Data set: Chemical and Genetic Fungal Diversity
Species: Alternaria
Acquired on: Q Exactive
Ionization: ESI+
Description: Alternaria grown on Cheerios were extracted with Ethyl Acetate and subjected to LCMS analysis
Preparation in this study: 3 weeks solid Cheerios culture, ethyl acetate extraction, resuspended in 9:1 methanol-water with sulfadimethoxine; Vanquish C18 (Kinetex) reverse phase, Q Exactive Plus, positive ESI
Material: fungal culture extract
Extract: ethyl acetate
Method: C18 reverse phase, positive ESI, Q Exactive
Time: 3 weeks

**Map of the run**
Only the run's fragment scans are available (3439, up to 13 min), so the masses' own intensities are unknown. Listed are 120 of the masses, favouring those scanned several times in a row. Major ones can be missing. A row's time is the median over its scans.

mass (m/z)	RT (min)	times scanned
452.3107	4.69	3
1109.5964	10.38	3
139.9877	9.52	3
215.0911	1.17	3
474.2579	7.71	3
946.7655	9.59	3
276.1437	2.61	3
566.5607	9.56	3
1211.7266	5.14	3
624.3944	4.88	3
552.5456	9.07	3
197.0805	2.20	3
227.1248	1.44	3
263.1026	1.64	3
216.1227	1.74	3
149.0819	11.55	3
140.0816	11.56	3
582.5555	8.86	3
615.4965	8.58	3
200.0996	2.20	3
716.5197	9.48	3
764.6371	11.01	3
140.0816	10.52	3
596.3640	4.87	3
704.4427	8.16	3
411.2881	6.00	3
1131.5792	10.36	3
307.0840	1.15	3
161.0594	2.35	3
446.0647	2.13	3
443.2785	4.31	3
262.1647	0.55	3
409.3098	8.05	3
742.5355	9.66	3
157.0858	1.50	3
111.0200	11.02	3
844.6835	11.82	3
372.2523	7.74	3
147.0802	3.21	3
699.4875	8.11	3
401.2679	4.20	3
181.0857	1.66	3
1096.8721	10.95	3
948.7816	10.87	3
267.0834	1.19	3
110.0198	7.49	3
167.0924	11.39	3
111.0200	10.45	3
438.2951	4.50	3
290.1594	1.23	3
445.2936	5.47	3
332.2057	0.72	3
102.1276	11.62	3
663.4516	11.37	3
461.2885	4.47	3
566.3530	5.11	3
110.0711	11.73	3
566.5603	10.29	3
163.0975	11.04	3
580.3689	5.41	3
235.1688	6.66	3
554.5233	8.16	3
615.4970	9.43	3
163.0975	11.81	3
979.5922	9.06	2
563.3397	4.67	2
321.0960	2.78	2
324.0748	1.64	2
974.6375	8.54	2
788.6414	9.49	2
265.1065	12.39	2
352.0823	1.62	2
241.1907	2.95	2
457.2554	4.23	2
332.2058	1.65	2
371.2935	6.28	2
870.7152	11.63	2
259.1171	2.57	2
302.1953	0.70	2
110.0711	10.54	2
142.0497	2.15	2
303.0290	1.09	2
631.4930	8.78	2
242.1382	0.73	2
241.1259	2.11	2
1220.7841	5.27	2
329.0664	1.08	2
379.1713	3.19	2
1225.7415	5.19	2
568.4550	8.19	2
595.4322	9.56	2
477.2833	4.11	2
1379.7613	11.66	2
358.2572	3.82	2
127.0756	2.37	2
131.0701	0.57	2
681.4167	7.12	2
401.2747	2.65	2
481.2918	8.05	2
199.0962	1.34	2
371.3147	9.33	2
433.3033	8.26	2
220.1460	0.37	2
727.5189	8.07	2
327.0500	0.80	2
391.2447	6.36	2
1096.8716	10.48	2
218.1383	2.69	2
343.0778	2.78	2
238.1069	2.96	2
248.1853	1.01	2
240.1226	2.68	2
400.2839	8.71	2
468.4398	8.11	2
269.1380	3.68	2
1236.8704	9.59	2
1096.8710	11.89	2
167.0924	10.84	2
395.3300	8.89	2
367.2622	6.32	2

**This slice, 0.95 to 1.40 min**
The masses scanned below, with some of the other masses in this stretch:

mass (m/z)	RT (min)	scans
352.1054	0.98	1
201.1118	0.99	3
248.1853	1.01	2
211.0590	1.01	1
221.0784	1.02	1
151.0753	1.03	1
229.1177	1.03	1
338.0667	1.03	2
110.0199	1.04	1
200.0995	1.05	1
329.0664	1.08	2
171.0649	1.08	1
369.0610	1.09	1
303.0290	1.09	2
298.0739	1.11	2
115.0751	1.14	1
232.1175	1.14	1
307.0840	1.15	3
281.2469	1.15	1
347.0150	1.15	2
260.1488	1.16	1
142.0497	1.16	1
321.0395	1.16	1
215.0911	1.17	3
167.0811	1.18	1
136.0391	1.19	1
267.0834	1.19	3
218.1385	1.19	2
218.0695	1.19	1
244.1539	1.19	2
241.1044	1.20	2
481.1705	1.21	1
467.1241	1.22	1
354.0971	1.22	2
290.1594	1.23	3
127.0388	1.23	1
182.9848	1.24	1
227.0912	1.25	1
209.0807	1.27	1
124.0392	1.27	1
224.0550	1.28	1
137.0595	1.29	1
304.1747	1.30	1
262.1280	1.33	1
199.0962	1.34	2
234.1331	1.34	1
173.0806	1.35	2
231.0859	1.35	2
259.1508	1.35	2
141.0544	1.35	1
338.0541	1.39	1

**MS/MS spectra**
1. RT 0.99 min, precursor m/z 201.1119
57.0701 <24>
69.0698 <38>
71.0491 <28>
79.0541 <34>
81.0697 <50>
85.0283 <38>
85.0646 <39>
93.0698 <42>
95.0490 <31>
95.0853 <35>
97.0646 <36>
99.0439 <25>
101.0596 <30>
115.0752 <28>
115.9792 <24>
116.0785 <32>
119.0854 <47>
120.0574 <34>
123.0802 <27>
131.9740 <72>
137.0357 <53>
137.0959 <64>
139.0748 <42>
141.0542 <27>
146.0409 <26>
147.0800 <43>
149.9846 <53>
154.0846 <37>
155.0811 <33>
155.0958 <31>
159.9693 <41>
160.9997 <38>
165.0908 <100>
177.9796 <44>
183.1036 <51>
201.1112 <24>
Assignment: The ion is C10H17O4+. Estimated probability 0.97.
Peak formulas, by exact mass: 201.1112 C10H17O4+ (precursor) | 165.0908 C10H13O2+ (loss of 2 H2O) | 147.0800 C10H11O+ (loss of 3 H2O) | 141.0542 C7H9O3+ (loss of C3H8O) | 139.0748 C8H11O2+ (loss of C2H6O2) | 137.0959 C9H13O+ (loss of CH2O2 + H2O) | 123.0802 C8H11O+ (loss of C2H6O3) | 120.0574 C8H8O+• | 119.0854 C9H11+ | 115.0752 C6H11O2+ (loss of C4H6O2) | 101.0596 C5H9O2+ | 99.0439 C5H7O2+ | 97.0646 C6H9O+ | 95.0853 C7H11+ | 95.0490 C6H7O+ | 93.0698 C7H9+ | 85.0646 C5H9O+ | 85.0283 C4H5O2+ | 81.0697 C6H9+ | 79.0541 C6H7+ | 71.0491 C4H7O+ | 69.0698 C5H9+ | 57.0701 C4H9+

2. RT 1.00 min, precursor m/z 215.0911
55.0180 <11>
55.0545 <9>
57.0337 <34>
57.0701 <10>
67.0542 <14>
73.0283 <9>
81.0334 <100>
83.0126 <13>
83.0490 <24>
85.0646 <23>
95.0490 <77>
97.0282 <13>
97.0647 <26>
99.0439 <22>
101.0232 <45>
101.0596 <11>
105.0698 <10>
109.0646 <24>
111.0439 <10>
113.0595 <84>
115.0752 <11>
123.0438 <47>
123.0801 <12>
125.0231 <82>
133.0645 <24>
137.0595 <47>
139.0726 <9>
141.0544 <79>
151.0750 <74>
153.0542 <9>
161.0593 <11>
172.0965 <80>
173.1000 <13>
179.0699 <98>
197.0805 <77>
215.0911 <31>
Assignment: Likely formula C10H14O5 ([M+H]+, ion C10H15O5+). Estimated probability 0.92.
Peak formulas, by exact mass: 215.0911 C10H15O5+ (precursor) | 197.0805 C10H13O4+ (loss of H2O) | 179.0699 C10H11O3+ (loss of 2 H2O) | 161.0593 C10H9O2+ (loss of 3 H2O) | 153.0542 C8H9O3+ (loss of C2H6O2) | 151.0750 C9H11O2+ (loss of CH2O2 + H2O) | 141.0544 C7H9O3+ (loss of C3H6O2) | 137.0595 C8H9O2+ (loss of C2H6O3) | 133.0645 C9H9O+ | 125.0231 C6H5O3+ (loss of C4H10O2) | 123.0801 C8H11O+ (loss of C2H4O4) | 123.0438 C7H7O2+ (loss of C3H8O3) | 115.0752 C6H11O2+ | 113.0595 C6H9O2+ | 111.0439 C6H7O2+ | 109.0646 C7H9O+ | 105.0698 C8H9+ | 101.0596 C5H9O2+ | 101.0232 C4H5O3+ | 99.0439 C5H7O2+ | 97.0647 C6H9O+ | 97.0282 C5H5O2+ | 95.0490 C6H7O+ | 85.0646 C5H9O+ | 83.0490 C5H7O+ | 83.0126 C4H3O2+ | 81.0334 C5H5O+ | 73.0283 C3H5O2+ | 67.0542 C5H7+ | 57.0701 C4H9+ | 57.0337 C3H5O+ | 55.0545 C4H7+ | 55.0180 C3H3O+

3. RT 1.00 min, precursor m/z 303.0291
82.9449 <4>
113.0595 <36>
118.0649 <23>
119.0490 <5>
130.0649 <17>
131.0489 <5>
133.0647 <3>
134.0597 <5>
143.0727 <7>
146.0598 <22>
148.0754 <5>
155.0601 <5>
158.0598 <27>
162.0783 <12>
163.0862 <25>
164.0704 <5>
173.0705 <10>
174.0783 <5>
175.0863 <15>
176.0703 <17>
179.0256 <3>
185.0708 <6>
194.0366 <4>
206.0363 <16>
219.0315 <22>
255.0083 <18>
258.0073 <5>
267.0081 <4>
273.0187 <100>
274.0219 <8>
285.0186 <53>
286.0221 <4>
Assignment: Likely formula C12H12Cl2N2O3 ([M+H]+, ion C12H13Cl2N2O3+). Estimated probability 0.92.
Peak formulas, by exact mass: 285.0186 C12H11Cl2N2O2+ (loss of H2O) | 273.0187 C11H11Cl2N2O2+ (loss of CH2O) | 258.0073 C11H10Cl2NO2+ (loss of CH3NO) | 255.0083 C11H9Cl2N2O+ (loss of CH4O2) | 219.0315 C11H8ClN2O+ | 206.0363 C11H9ClNO+ (loss of CH4ClNO2) | 194.0366 C10H9ClNO+ | 185.0708 C11H9N2O+ | 176.0703 C10H10NO2+ | 175.0863 C10H11N2O+ | 173.0705 C10H9N2O+ | 164.0704 C9H10NO2+ | 163.0862 C9H11N2O+ | 162.0783 C9H10N2O+• | 158.0598 C10H8NO+ | 155.0601 C10H7N2+ | 148.0754 C9H10NO+ | 146.0598 C9H8NO+ | 134.0597 C8H8NO+ | 131.0489 C9H7O+ | 130.0649 C9H8N+ | 119.0490 C8H7O+ | 118.0649 C8H8N+ | 113.0595 C6H9O2+ | 82.9449 CHCl2+

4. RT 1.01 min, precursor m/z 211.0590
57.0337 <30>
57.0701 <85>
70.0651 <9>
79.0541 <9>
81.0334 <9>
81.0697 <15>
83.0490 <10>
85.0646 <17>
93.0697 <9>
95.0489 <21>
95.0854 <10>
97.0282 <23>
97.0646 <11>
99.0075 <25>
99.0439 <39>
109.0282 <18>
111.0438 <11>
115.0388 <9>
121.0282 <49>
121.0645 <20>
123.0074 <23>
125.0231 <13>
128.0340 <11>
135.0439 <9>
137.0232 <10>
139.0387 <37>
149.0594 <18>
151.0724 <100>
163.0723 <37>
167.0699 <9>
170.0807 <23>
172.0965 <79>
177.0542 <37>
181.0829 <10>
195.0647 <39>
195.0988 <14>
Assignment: Ion formula probably C10H11O5+. A better scan would help confirm this.

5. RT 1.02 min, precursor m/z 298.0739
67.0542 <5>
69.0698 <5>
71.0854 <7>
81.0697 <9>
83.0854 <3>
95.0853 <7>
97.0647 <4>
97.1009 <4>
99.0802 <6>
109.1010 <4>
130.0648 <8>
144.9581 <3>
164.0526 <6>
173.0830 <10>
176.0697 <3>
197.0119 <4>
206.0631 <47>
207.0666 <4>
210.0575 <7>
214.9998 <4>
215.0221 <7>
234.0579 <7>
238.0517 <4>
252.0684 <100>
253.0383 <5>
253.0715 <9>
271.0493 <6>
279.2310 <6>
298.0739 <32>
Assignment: Likely formula C13H15NO5S ([M+H]+, ion C13H16NO5S+). Estimated probability 0.91.
Peak formulas, by exact mass: 298.0739 C13H16NO5S+ (precursor) | 252.0684 C12H14NO3S+ (loss of CH2O2) | 234.0579 C12H12NO2S+ (loss of CH2O2 + H2O) | 214.9998 C8H7O5S+ (loss of C5H9N) | 210.0575 C10H12NO2S+ (loss of C3H4O3) | 206.0631 C11H12NOS+ (loss of C2H4O4) | 173.0830 C11H11NO+• | 164.0526 C9H10NS+ | 130.0648 C9H8N+ | 109.1010 C8H13+ | 99.0802 C6H11O+ | 95.0853 C7H11+ | 81.0697 C6H9+ | 71.0854 C5H11+ | 69.0698 C5H9+ | 67.0542 C5H7+

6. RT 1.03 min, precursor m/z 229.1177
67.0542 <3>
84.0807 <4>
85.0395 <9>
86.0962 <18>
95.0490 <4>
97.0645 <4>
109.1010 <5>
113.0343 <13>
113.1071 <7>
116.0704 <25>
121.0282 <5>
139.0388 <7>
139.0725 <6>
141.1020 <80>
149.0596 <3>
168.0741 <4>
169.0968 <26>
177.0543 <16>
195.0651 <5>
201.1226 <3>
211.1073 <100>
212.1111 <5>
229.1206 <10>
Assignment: Likely formula C10H16N2O4 ([M+H]+, ion C10H17N2O4+). Estimated probability 0.98. Class: Carboxylic acids and derivatives.
Peak formulas, by exact mass: 211.1073 C10H15N2O3+ (loss of H2O) | 169.0968 C8H13N2O2+ (loss of C2H4O2) | 141.1020 C7H13N2O+ (loss of C3H4O3) | 139.0388 C7H7O3+ (loss of C3H10N2O) | 121.0282 C7H5O2+ | 116.0704 C5H10NO2+ | 113.1071 C6H13N2+ | 113.0343 C4H5N2O2+ | 109.1010 C8H13+ | 95.0490 C6H7O+ | 86.0962 C5H12N+ | 85.0395 C3H5N2O+
Ranked candidates for C10H16N2O4 [M+H]+: CC(C)CC1NC(=O)C(CC(=O)O)NC1=O, p=0.23 | not listed, p=0.77

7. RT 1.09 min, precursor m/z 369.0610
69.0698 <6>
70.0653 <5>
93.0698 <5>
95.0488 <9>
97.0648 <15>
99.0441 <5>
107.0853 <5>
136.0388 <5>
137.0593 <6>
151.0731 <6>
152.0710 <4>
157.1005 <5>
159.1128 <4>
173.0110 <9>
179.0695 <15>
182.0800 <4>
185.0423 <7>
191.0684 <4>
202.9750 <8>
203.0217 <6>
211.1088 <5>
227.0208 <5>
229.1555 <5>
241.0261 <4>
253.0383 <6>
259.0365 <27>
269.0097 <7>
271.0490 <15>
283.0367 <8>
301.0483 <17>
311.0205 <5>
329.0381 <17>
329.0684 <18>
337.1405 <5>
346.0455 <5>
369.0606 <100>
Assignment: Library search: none. No confident formula. By mass alone: 159.1128 C7H15N2O2+, 157.1005 C12H13+, 107.0853 C8H11+, 99.0441 C5H7O2+, 97.0648 C6H9O+, 95.0488 C6H7O+, 93.0698 C7H9+, 70.0653 C4H8N+, 69.0698 C5H9+. Often a marker: 70.0653 (proline immonium); isomers are possible.

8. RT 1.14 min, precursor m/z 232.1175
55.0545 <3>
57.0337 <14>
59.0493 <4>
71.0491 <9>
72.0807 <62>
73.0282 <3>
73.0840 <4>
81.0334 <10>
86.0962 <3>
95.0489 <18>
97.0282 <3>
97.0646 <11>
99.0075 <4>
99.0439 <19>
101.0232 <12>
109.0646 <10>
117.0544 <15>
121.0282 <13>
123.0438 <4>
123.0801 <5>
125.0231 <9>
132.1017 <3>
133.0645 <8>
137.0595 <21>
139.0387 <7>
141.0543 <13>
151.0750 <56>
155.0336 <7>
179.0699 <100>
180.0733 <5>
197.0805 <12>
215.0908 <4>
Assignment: Elutes with scan 2, and the two masses fit one molecule, C10H14O5, as [M+H]+ there and [M+NH4]+ here. That would make the ion C10H18NO5+.
Peak formulas, by exact mass: 197.0805 C10H13O4+ (loss of H2O + NH3) | 179.0699 C10H11O3+ (loss of 2 H2O + NH3) | 155.0336 C7H7O4+ | 151.0750 C9H11O2+ | 141.0543 C7H9O3+ (loss of C3H9NO2) | 139.0387 C7H7O3+ | 137.0595 C8H9O2+ | 133.0645 C9H9O+ | 125.0231 C6H5O3+ | 123.0801 C8H11O+ | 123.0438 C7H7O2+ | 121.0282 C7H5O2+ | 117.0544 C5H9O3+ | 109.0646 C7H9O+ | 101.0232 C4H5O3+ | 99.0439 C5H7O2+ | 99.0075 C4H3O3+ | 97.0646 C6H9O+ | 95.0489 C6H7O+ | 81.0334 C5H5O+ | 71.0491 C4H7O+ | 59.0493 C3H7O+ | 57.0337 C3H5O+

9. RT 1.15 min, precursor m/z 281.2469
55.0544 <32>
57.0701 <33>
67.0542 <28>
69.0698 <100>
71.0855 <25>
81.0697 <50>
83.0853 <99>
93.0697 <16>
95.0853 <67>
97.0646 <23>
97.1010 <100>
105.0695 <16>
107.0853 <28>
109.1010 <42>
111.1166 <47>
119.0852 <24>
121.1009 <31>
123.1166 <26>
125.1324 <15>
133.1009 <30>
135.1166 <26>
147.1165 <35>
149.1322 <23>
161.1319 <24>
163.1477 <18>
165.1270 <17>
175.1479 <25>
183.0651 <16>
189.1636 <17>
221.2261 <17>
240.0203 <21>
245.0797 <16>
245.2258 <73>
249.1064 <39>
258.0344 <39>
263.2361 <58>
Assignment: The ion is C18H33O2+. Estimated probability 1.00. Class: Fatty Acyls.
Peak formulas, by exact mass: 263.2361 C18H31O+ (loss of H2O) | 245.2258 C18H29+ (loss of 2 H2O) | 221.2261 C16H29+ (loss of C2H4O2) | 165.1270 C11H17O+ | 163.1477 C12H19+ | 149.1322 C11H17+ | 147.1165 C11H15+ | 135.1166 C10H15+ | 133.1009 C10H13+ | 125.1324 C9H17+ | 123.1166 C9H15+ | 121.1009 C9H13+ | 119.0852 C9H11+ | 111.1166 C8H15+ | 109.1010 C8H13+ | 107.0853 C8H11+ | 105.0695 C8H9+ | 97.1010 C7H13+ | 97.0646 C6H9O+ | 95.0853 C7H11+ | 93.0697 C7H9+ | 83.0853 C6H11+ | 81.0697 C6H9+ | 71.0855 C5H11+ | 69.0698 C5H9+ | 67.0542 C5H7+ | 57.0701 C4H9+ | 55.0544 C4H7+

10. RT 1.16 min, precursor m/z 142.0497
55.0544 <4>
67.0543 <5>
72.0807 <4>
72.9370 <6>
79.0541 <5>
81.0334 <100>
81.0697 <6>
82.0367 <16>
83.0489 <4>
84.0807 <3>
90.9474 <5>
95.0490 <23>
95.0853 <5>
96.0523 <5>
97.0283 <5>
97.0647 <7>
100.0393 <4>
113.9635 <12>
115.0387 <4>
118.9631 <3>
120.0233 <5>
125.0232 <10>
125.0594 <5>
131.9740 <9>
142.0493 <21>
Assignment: The ion is C6H8NO3+. Estimated probability 0.94.
Peak formulas, by exact mass: 142.0493 C6H8NO3+ (precursor) | 125.0232 C6H5O3+ (loss of NH3) | 97.0283 C5H5O2+ (loss of CH3NO) | 83.0489 C5H7O+ (loss of CHNO2) | 81.0334 C5H5O+ (loss of CH3NO2) | 67.0543 C5H7+ (loss of CHNO3)

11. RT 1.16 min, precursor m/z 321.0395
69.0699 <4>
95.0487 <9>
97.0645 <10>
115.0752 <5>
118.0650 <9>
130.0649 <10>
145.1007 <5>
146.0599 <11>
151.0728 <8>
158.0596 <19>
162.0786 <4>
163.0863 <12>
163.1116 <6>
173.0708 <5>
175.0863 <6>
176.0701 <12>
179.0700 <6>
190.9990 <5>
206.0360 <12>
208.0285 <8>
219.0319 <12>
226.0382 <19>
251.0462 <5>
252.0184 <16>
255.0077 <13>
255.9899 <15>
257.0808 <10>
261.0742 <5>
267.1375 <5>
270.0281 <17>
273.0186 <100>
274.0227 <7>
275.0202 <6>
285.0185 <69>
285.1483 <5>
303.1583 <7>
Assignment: Tentatively NC(=O)c1ccc(C(O)C(CO)NC(=O)C(Cl)Cl)cc1 or a related isomer (C12H14Cl2N2O4, [M+H]+). Estimated probability 0.50.
Peak formulas, by exact mass: 285.0185 C12H11Cl2N2O2+ (loss of 2 H2O) | 273.0186 C11H11Cl2N2O2+ (loss of CH4O2) | 255.0077 C11H9Cl2N2O+ | 252.0184 C9H12Cl2NO3+ (loss of C3H3NO) | 226.0382 C11H11ClO3+• | 219.0319 C11H8ClN2O+ | 208.0285 C8H12Cl2NO+ | 206.0360 C11H9ClNO+ | 190.9990 C3H9Cl2N2O3+ | 179.0700 C10H11O3+ | 176.0701 C10H10NO2+ | 175.0863 C10H11N2O+ | 173.0708 C10H9N2O+ | 163.1116 C11H15O+ | 163.0863 C9H11N2O+ | 158.0596 C10H8NO+ | 146.0599 C9H8NO+ | 145.1007 C11H13+ | 130.0649 C9H8N+ | 118.0650 C8H8N+ | 115.0752 C6H11O2+ | 97.0645 C6H9O+ | 95.0487 C6H7O+ | 69.0699 C5H9+
Ranked candidates for C12H14Cl2N2O4 [M+H]+: NC(=O)c1ccc(C(O)C(CO)NC(=O)C(Cl)Cl)cc1, p=0.41 | not listed, p=0.59

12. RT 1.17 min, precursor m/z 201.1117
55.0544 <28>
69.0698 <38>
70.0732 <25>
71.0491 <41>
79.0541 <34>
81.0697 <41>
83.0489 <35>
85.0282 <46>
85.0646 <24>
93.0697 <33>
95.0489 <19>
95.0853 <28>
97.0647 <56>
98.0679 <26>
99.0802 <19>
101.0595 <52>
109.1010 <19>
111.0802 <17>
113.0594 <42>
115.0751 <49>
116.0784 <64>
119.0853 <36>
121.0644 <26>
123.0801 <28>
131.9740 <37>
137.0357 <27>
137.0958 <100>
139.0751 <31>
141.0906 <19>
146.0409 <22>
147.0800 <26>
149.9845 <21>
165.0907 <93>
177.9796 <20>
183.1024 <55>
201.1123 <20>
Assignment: The ion is C10H17O4+. Estimated probability 0.98.
Peak formulas, by exact mass: 201.1123 C10H17O4+ (precursor) | 165.0907 C10H13O2+ (loss of 2 H2O) | 147.0800 C10H11O+ (loss of 3 H2O) | 141.0906 C8H13O2+ (loss of C2H4O2) | 139.0751 C8H11O2+ (loss of C2H6O2) | 137.0958 C9H13O+ (loss of CH2O2 + H2O) | 123.0801 C8H11O+ (loss of C2H6O3) | 121.0644 C8H9O+ | 119.0853 C9H11+ | 115.0751 C6H11O2+ (loss of C4H6O2) | 113.0594 C6H9O2+ (loss of C4H8O2) | 111.0802 C7H11O+ (loss of C3H6O3) | 109.1010 C8H13+ (loss of C2H4O4) | 101.0595 C5H9O2+ | 99.0802 C6H11O+ | 97.0647 C6H9O+ | 95.0853 C7H11+ | 95.0489 C6H7O+ | 93.0697 C7H9+ | 85.0646 C5H9O+ | 85.0282 C4H5O2+ | 83.0489 C5H7O+ | 81.0697 C6H9+ | 79.0541 C6H7+ | 71.0491 C4H7O+ | 69.0698 C5H9+ | 55.0544 C4H7+

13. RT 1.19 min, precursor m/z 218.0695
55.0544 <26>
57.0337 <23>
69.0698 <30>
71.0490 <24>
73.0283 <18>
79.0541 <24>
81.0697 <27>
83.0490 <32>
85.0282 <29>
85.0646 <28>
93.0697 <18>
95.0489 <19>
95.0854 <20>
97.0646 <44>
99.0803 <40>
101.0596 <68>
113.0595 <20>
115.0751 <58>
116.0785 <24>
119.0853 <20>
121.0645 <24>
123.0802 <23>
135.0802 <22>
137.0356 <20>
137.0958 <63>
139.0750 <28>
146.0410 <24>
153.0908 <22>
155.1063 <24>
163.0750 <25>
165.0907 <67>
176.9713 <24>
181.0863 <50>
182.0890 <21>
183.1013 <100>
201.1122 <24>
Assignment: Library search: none. No confident formula. By mass alone: 155.1063 C9H15O2+, 153.0908 C9H13O2+, 115.0751 C6H11O2+, 113.0595 C6H9O2+, 101.0596 C5H9O2+, 99.0803 C6H11O+, 97.0646 C6H9O+, 95.0489 C6H7O+, 85.0646 C5H9O+, 85.0282 C4H5O2+, 83.0490 C5H7O+, 81.0697 C6H9+, 79.0541 C6H7+, 73.0283 C3H5O2+, 71.0490 C4H7O+, 69.0698 C5H9+, 57.0337 C3H5O+, 55.0544 C4H7+.

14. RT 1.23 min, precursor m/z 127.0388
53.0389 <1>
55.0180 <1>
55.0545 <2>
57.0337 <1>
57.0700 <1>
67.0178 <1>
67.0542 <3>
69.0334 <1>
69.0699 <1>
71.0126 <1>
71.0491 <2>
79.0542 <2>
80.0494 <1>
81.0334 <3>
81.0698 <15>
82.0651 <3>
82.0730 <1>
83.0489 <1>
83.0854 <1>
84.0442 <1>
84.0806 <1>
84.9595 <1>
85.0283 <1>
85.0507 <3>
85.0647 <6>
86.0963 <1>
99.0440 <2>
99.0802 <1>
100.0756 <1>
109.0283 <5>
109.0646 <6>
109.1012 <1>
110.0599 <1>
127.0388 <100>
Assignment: The ion is C6H7O3+.

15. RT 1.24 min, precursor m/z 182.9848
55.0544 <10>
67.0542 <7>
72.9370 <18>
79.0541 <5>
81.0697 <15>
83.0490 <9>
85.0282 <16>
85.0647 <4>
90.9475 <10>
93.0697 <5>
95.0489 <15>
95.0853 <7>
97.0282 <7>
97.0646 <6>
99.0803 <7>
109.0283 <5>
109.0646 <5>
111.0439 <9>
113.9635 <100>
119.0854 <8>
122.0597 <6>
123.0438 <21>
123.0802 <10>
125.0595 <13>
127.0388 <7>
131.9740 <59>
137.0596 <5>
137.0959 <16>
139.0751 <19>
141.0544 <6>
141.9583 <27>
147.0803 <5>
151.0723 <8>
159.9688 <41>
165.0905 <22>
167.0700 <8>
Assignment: Probably not a sample metabolite as such: iron adduct ion, FeC5H7N2O2+. A better scan would help confirm this. Estimated probability 0.92.

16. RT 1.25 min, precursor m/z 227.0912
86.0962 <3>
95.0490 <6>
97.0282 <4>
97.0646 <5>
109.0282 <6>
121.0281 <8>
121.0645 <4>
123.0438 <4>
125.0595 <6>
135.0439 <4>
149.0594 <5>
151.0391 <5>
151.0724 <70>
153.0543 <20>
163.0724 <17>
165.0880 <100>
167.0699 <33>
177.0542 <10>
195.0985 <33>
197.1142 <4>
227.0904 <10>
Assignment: Likely formula C11H14O5 ([M+H]+, ion C11H15O5+). Some main peaks are unassigned, so the spectrum may be mixed.

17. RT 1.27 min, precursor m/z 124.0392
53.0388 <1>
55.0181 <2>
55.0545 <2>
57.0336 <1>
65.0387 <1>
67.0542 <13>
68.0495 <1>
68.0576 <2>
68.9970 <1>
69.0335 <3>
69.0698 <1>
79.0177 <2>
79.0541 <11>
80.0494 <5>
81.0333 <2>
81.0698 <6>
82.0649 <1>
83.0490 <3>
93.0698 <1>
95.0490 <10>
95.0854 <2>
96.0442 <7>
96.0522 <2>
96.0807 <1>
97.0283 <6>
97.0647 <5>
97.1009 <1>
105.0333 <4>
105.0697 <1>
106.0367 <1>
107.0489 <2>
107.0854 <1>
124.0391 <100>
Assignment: The ion is C6H6NO2+.

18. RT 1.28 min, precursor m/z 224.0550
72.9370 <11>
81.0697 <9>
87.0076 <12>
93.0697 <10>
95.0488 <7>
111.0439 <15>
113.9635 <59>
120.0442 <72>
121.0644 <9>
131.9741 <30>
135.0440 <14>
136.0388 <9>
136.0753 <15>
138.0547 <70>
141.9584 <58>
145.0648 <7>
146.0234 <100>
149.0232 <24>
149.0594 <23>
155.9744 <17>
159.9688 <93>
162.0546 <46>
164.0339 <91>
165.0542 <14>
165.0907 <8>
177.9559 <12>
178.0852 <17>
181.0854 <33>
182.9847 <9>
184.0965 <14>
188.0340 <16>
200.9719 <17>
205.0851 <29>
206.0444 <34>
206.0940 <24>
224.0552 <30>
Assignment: [M+H]+ of C10H9NO5; best candidate, uncertain: 2-(2-carboxyacetamido)benzoic acid, O=C(O)CC(=O)Nc1ccccc1C(=O)O. Estimated probability 0.53.
Peak formulas, by exact mass: 224.0552 C10H10NO5+ (precursor) | 206.0444 C10H8NO4+ (loss of H2O) | 188.0340 C10H6NO3+ (loss of 2 H2O) | 165.0542 C9H9O3+ (loss of CHNO2) | 164.0339 C8H6NO3+ (loss of C2H4O2) | 162.0546 C9H8NO2+ (loss of CH2O3) | 149.0594 C9H9O2+ (loss of CHNO3) | 149.0232 C8H5O3+ (loss of C2H5NO2) | 138.0547 C7H8NO2+ (loss of C3H2O3) | 136.0753 C8H10NO+ (loss of C2O4) | 136.0388 C7H6NO2+ (loss of C3H4O3) | 135.0440 C8H7O2+ (loss of C2H3NO3) | 121.0644 C8H9O+ | 120.0442 C7H6NO+ | 111.0439 C6H7O2+ | 95.0488 C6H7O+ | 93.0697 C7H9+ | 87.0076 C3H3O3+
Ranked candidates for C10H9NO5 [M+H]+: 2-(2-carboxyacetamido)benzoic acid, O=C(O)CC(=O)Nc1ccccc1C(=O)O, p=0.53 | not listed, p=0.47

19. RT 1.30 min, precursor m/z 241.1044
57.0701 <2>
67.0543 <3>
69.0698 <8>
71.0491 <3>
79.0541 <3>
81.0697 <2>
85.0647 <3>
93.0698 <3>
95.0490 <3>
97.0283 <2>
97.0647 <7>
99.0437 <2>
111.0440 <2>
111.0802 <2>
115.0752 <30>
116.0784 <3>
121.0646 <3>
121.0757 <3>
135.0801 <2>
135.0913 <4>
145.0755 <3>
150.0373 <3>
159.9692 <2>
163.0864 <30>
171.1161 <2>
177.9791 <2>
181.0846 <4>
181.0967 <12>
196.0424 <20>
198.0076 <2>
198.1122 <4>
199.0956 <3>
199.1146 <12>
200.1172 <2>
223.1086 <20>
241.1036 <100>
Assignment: The ion is C10H18NaO5+. A better scan would help confirm this.

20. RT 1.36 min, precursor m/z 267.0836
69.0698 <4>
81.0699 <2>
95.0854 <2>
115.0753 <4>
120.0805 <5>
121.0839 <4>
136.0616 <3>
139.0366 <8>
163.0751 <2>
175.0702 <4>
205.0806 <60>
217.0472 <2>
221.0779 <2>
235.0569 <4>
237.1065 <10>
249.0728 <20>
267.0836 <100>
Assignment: Likely formula C11H16O6 ([M+Na]+, ion C11H16NaO6+).

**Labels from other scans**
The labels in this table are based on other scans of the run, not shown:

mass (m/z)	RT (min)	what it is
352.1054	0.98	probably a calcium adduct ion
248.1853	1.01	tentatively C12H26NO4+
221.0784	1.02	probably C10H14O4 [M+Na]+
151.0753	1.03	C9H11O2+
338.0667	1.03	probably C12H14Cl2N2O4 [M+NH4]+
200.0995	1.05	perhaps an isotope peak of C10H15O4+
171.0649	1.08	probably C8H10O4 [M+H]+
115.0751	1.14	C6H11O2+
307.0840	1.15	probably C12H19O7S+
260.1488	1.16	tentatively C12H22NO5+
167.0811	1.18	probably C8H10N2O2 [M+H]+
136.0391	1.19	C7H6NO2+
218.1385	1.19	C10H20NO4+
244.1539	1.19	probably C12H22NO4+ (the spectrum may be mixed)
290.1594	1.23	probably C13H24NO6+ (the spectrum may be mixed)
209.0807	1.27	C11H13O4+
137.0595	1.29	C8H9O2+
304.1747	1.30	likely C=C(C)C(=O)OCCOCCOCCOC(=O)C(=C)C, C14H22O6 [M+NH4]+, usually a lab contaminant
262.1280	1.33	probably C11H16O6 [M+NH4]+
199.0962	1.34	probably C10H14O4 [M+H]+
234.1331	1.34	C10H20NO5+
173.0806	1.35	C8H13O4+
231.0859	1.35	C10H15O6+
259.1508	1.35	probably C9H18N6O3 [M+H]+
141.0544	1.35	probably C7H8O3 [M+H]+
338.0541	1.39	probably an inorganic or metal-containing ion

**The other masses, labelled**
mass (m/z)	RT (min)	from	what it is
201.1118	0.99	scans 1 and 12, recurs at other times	C10H17O4+ (perhaps background, or a peak's tail)
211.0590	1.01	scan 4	tentatively C10H11O5+
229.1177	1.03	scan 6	probably C10H16N2O4 [M+H]+
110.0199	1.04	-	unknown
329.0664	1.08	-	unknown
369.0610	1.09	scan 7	unknown
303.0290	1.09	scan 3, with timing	probably [M+H-H2O]+ of the molecule that gives 321.0395 (tentatively NC(=O)c1ccc(C(O)C(CO)NC(=O)C(Cl)Cl)cc1 or an isomer)
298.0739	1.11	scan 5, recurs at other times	probably C13H15NO5S [M+H]+ (perhaps background, or a peak's tail)
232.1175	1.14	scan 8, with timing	probably [M+NH4]+ of the molecule that gives 215.0911 (C10H14O5)
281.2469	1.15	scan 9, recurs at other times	C18H33O2+ (perhaps background, or a peak's tail)
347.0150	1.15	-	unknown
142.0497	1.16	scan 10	C6H8NO3+
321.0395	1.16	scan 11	tentatively NC(=O)c1ccc(C(O)C(CO)NC(=O)C(Cl)Cl)cc1 or an isomer, C12H14Cl2N2O4 [M+H]+
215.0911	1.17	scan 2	probably C10H14O5 [M+H]+
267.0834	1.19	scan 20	probably C11H16O6 [M+Na]+
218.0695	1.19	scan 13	unknown
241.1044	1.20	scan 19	probably C10H18NaO5+
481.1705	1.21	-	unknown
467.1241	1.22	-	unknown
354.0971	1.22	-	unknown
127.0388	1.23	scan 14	probably C6H7O3+
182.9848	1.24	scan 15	probably an iron adduct ion
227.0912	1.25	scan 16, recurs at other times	probably C11H14O5 [M+H]+ (the spectrum may be mixed) (perhaps background, or a peak's tail)
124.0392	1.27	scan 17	probably C6H6NO2+
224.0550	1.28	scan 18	tentatively 2-(2-carboxyacetamido)benzoic acid, C10H9NO5 [M+H]+

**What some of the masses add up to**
- At 1.16 min, 2 masses probably come from one molecule, tentatively NC(=O)c1ccc(C(O)C(CO)NC(=O)C(Cl)Cl)cc1 or an isomer (C12H14Cl2N2O4): 321.0395 [M+H]+ and 303.0290 [M+H-H2O]+.
- At 1.17 min, 2 masses probably come from one molecule, C10H14O5: 215.0911 [M+H]+ and 232.1175 [M+NH4]+.